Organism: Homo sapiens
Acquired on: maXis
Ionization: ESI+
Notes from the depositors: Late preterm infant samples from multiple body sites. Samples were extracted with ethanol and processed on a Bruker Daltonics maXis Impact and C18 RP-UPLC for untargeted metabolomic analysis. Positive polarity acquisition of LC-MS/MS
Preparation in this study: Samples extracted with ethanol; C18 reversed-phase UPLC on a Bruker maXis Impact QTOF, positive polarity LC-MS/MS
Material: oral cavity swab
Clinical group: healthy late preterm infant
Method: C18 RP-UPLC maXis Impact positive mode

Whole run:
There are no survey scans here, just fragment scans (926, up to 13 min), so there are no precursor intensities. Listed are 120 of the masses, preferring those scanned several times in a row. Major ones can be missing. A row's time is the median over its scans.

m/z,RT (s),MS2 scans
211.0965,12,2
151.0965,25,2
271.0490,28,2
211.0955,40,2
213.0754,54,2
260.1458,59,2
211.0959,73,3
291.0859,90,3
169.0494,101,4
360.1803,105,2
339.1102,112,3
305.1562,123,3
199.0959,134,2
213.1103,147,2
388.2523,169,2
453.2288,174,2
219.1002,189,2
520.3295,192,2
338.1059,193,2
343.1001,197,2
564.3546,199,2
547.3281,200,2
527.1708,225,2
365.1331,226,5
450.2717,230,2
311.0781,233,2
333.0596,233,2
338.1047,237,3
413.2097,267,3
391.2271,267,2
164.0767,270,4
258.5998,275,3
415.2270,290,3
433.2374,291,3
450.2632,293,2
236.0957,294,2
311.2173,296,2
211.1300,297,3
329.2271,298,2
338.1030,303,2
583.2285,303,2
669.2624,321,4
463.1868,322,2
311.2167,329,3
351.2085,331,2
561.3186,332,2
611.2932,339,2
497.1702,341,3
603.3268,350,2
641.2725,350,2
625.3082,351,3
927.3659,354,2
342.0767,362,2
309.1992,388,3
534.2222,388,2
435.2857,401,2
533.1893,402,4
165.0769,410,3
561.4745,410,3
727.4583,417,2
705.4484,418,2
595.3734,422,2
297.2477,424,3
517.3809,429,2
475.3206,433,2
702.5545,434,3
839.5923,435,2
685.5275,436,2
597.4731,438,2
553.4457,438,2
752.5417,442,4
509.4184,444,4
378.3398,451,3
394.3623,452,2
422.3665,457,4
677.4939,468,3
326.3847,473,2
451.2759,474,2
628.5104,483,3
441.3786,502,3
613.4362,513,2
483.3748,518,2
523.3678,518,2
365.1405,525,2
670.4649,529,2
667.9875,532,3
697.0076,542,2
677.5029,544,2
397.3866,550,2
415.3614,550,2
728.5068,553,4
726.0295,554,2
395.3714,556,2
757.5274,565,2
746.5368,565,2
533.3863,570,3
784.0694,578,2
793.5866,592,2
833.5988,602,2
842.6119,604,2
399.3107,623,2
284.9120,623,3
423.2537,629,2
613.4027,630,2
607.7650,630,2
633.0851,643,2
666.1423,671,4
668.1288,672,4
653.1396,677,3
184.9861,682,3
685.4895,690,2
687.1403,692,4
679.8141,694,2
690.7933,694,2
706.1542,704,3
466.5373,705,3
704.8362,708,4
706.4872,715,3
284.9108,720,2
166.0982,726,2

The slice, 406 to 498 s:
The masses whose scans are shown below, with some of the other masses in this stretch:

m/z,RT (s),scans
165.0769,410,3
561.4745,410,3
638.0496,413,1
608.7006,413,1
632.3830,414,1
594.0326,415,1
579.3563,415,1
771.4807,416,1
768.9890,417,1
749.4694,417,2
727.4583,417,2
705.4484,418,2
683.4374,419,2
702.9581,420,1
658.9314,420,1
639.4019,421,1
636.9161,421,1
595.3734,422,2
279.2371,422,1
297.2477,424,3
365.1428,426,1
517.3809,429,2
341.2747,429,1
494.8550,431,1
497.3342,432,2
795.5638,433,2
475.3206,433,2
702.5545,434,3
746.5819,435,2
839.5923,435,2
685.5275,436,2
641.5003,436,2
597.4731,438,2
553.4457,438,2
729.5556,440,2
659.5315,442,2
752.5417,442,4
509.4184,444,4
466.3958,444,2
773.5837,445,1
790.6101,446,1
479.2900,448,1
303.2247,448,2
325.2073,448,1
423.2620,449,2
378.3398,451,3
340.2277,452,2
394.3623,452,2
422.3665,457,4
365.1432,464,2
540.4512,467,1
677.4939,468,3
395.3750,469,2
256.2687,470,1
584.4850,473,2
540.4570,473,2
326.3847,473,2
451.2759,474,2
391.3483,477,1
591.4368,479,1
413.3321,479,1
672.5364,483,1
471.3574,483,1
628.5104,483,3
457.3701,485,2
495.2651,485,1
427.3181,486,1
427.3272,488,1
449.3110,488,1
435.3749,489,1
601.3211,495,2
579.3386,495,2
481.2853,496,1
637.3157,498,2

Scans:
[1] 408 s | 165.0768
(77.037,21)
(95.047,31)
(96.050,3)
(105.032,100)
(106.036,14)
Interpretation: Candidate ion formulas, none certain: C7H9N4O+, score 0.62. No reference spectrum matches.

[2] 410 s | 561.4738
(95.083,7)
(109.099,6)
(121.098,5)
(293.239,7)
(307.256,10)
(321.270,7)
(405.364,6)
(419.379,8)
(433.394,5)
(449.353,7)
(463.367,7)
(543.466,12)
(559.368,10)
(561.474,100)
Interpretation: No confident formula. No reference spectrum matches.

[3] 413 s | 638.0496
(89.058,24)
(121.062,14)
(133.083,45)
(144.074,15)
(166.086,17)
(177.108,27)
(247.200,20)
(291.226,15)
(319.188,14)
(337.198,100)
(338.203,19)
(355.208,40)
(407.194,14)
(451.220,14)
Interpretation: Fragments with one fitting formula: 144.074 C5H10N3O2+, 89.058 C4H9O2+. Commonly read as 89.058 (polyethylene glycol unit), though other structures fit. No confident formula. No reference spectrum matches.

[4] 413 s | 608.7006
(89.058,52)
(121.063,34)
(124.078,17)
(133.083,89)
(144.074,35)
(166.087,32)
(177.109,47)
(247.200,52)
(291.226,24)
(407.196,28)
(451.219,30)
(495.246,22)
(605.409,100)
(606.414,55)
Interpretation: Fragments with one fitting formula: 89.058 C4H9O2+. Commonly read as 89.058 (polyethylene glycol unit), though other structures fit. No confident formula. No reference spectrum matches.

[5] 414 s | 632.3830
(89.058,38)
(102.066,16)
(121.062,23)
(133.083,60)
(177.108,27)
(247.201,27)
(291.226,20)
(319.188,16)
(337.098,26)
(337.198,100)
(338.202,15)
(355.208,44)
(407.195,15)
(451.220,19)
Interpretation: Fragments with one fitting formula: 89.058 C4H9O2+. Commonly read as 89.058 (polyethylene glycol unit), though other structures fit. No confident formula. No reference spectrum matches.

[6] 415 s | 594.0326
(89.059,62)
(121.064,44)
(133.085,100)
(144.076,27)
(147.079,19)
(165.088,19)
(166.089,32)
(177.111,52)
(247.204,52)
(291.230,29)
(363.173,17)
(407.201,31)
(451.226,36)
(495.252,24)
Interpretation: Fragments with one fitting formula: 89.059 C4H9O2+. Commonly read as 89.059 (polyethylene glycol unit), though other structures fit. No confident formula. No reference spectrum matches.

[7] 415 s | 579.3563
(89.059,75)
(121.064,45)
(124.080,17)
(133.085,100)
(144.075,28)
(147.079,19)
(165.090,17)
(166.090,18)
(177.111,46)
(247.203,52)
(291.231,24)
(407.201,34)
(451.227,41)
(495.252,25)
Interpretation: Fragments with one fitting formula: 89.059 C4H9O2+. Commonly read as 89.059 (polyethylene glycol unit), though other structures fit. No confident formula. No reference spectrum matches.

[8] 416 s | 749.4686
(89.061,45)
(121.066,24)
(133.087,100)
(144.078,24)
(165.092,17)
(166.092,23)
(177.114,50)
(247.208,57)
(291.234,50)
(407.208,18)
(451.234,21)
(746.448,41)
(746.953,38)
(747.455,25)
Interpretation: Fragments with one fitting formula: 89.061 C4H9O2+. Commonly read as 89.061 (polyethylene glycol unit), though other structures fit. No confident formula. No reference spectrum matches.

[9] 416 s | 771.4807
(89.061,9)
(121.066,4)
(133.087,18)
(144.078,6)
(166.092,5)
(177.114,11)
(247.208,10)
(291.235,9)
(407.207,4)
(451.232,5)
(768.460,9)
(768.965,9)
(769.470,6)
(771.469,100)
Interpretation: Fragments with one fitting formula: 89.061 C4H9O2+. Commonly read as 89.061 (polyethylene glycol unit), though other structures fit. No confident formula. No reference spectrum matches.

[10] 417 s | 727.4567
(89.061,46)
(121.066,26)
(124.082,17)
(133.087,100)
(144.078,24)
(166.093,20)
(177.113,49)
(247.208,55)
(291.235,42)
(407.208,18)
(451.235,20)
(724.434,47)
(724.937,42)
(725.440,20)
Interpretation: Fragments with one fitting formula: 89.061 C4H9O2+. Commonly read as 89.061 (polyethylene glycol unit), though other structures fit. No confident formula. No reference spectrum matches.

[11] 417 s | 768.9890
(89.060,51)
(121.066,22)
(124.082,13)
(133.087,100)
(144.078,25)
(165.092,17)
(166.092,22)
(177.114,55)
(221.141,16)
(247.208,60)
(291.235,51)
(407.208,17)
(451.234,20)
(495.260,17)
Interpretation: Fragments with one fitting formula: 89.060 C4H9O2+. Commonly read as 89.060 (polyethylene glycol unit), though other structures fit. No confident formula. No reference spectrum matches.

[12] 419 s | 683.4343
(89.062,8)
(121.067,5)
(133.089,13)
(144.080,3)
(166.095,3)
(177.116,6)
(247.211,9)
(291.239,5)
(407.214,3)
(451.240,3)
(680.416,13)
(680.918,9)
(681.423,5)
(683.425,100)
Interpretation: Tentative composition C35H64NaO11+. A better scan would help confirm this.

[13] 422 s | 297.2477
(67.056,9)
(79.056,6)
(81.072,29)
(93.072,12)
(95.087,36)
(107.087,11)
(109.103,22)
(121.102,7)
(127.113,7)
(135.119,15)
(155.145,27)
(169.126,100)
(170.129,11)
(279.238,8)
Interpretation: No confident formula. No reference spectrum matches.

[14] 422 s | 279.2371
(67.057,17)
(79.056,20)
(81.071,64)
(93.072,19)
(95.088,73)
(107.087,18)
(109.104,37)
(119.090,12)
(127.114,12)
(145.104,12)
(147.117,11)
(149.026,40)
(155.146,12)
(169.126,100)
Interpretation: No confident formula. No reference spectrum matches.

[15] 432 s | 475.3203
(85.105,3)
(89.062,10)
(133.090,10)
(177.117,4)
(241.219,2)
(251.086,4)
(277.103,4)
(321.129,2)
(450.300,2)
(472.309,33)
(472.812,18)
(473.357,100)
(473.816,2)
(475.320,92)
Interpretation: Tentative composition C27H43N2O5+. The call may need more than this one scan. Some main peaks are unassigned, so the spectrum may be mixed.

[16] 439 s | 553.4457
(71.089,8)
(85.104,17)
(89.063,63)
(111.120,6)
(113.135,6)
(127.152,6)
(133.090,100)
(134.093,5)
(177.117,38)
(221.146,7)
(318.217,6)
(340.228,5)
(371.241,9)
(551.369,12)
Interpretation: Tentative composition C28H61N2O8+. Another ion of the same compound would help confirm this. Some main peaks are unassigned, so the spectrum may be mixed.

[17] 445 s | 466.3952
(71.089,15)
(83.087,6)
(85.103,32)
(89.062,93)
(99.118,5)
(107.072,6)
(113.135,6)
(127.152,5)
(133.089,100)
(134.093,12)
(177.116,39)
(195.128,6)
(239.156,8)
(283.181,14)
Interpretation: Fragments with one fitting formula: 99.118 C7H15+, 83.087 C6H11+. No confident formula. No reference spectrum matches.

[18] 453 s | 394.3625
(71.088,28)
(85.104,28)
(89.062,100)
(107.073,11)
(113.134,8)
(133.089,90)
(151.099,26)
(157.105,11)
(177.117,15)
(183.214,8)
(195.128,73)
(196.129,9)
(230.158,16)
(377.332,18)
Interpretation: Neutral losses: NH3 to 377.332. Fragments with one fitting formula: 113.134 C8H17+. No confident formula. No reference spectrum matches.

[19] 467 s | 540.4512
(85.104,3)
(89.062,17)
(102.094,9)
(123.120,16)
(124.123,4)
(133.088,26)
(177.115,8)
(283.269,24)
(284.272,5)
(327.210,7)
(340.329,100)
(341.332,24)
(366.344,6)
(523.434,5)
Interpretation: Tentative composition C28H62NO8+. A better scan would help confirm this.

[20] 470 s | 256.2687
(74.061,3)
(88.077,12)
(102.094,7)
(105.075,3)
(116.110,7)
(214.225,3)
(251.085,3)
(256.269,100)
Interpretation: No confident formula. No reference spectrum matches.

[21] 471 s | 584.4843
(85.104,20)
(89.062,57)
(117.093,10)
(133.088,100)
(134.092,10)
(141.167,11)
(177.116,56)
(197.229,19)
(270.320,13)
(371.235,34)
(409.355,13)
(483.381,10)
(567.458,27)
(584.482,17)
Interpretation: Neutral losses: NH3 to 567.458. No confident formula. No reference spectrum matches.

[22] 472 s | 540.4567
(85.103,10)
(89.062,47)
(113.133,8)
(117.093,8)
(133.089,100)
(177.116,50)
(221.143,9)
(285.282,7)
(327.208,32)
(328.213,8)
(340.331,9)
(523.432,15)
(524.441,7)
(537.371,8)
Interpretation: Tentative composition C32H62NO5+. A better scan would help confirm this. (p = 0.65).
Fragment ions:
523.432: C32H59O5+
113.133: C8H17+

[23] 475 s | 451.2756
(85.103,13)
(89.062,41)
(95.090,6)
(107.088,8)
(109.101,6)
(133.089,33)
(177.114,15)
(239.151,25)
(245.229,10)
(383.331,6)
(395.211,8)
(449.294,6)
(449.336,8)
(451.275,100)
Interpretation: Neutral losses: C4H8 to 395.211. No confident formula. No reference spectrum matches.

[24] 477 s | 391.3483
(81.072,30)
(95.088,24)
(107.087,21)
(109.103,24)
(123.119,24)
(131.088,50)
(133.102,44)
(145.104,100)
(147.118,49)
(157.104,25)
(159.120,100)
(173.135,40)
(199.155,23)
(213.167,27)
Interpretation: No confident formula. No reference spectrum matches.

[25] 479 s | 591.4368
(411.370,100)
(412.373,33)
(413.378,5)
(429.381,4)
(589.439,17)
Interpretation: Neutral losses: C6H12O6 to 411.370. Candidate ion formulas, none certain: C34H59N2O6+, score 0.13. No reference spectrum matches.

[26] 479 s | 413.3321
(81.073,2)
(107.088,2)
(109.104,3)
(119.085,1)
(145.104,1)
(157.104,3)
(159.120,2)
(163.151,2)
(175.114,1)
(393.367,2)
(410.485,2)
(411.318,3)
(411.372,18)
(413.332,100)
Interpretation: No confident formula. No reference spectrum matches.

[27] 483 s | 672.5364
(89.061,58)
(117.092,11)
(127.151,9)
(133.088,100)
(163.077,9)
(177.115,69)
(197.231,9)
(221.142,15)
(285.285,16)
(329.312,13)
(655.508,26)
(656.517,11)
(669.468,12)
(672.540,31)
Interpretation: Tentative composition C38H74NO8+. A better scan would help confirm this. (p = 0.74).
Fragment ions:
672.540: precursor
655.508: C38H71O8+
117.092: C6H13O2+

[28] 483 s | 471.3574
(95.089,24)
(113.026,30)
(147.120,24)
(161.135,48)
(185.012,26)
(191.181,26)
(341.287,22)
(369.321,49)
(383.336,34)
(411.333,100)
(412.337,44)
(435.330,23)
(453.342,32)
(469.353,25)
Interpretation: Tentative composition C29H47N2O3+. A better scan would help confirm this. (p = 0.82).
Fragment ions:
453.342: C29H45N2O2+
411.333: C27H43N2O+
191.181: C14H23+

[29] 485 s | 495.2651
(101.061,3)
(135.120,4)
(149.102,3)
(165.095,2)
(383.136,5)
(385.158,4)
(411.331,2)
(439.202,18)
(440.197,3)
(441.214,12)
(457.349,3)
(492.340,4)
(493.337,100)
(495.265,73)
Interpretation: Tentative composition C30H40O4P+. A better scan would help confirm this.

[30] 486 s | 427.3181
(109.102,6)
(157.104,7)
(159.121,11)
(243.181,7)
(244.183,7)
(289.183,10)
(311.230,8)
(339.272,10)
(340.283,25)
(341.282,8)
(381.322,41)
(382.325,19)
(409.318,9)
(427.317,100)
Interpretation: The ion is C28H43O3+. A better scan would help confirm this.

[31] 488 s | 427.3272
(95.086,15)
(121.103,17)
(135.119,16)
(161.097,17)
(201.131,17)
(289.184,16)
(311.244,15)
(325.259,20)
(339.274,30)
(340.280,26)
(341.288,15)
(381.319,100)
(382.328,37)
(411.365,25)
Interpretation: Neutral losses: CH2O2 to 381.319. Candidate ion formulas, none certain: C22H43N4O4+, score 0.18. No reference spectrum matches.

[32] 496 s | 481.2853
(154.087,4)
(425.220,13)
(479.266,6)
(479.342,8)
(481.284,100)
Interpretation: Tentative composition C32H37N2O2+. A better scan would help confirm this. (p = 0.71).
Candidates for C32H36N2O2 [M+H]+, with the chance of each:
4-[4-(4-butoxyanilino)phenyl]-N-(4-butoxyphenyl)aniline, CCCCOc1ccc(Nc2ccc(-c3ccc(Nc4ccc(OCCCC)cc4)cc3)cc2)cc1 0.06
CCCCn1c2cc3c(=O)c4c(C)cc(C)cc4n(CCCC)c3cc2c(=O)c2c(C)cc(C)cc21 0.05
2,5,9-tributyl-12H-quinolino[2,3-b]acridine-7,14-dione, CCCCc1ccc2[nH]c3cc4c(=O)c5cc(CCCC)ccc5n(CCCC)c4cc3c(=O)c2c1 0.03
not listed 0.86
Fragment ions:
481.284: precursor
425.220: C28H29N2O2+
154.087: C8H12NO2+

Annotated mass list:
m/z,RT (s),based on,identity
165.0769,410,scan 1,unknown
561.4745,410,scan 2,unknown
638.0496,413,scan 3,unknown
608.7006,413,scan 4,unknown
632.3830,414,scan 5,unknown
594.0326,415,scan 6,unknown
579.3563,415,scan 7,unknown
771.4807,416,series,"probably an ethoxylated polymer, one of a series 44.026 Da apart in neutral mass"
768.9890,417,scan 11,unknown
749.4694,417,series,"probably an ethoxylated polymer, one of a series 44.026 Da apart in neutral mass"
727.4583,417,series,"probably an ethoxylated polymer, one of a series 44.026 Da apart in neutral mass"
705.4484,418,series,"probably an ethoxylated polymer, one of a series 44.026 Da apart in neutral mass"
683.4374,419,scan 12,"tentatively C35H64NaO11+, in a PEG-type series, so probably a contaminant"
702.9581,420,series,"probably an ethoxylated polymer, one of a series 44.026 Da apart in neutral mass"
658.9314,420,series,"probably an ethoxylated polymer, one of a series 44.026 Da apart in neutral mass"
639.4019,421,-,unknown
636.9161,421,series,"probably an ethoxylated polymer, one of a series 44.026 Da apart in neutral mass"
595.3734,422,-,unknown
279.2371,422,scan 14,unknown
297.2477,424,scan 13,unknown
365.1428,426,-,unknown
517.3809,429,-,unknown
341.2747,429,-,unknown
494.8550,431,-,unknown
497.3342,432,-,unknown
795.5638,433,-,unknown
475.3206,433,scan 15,tentatively C27H43N2O5+ (the spectrum may be mixed)
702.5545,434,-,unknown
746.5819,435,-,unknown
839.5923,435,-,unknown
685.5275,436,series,"probably an ethoxylated polymer, one of a series 44.026 Da apart in neutral mass"
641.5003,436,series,"probably an ethoxylated polymer, one of a series 44.026 Da apart in neutral mass"
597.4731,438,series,"probably an ethoxylated polymer, one of a series 44.026 Da apart in neutral mass"
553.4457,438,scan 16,tentatively C28H61N2O8+ (the spectrum may be mixed)
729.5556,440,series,"probably an ethoxylated polymer, one of a series 44.026 Da apart in neutral mass"
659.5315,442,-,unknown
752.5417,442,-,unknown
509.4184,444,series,"probably an ethoxylated polymer, one of a series 44.026 Da apart in neutral mass"
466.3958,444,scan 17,unknown
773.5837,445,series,"probably an ethoxylated polymer, one of a series 44.026 Da apart in neutral mass"
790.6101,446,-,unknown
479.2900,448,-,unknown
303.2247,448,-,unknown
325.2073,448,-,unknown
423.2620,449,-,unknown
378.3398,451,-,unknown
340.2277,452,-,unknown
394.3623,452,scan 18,unknown
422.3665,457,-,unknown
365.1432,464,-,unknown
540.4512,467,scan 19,tentatively C28H62NO8+
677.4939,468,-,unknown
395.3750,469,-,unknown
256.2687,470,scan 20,unknown
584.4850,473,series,"probably an ethoxylated polymer, one of a series 44.026 Da apart in neutral mass"
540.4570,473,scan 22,"tentatively C32H62NO5+, in a PEG-type series, so probably a contaminant"
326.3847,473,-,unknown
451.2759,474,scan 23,unknown
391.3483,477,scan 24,unknown
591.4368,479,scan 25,unknown
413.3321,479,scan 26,unknown
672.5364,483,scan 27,"tentatively C38H74NO8+, in a PEG-type series, so probably a contaminant"
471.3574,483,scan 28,tentatively C29H47N2O3+
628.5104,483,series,"probably an ethoxylated polymer, one of a series 44.026 Da apart in neutral mass"
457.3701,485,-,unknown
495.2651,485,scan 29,tentatively C30H40O4P+
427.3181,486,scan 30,probably C28H43O3+
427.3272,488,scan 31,unknown
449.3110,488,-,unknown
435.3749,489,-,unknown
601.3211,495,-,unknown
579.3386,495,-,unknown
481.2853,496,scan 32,tentatively C32H37N2O2+
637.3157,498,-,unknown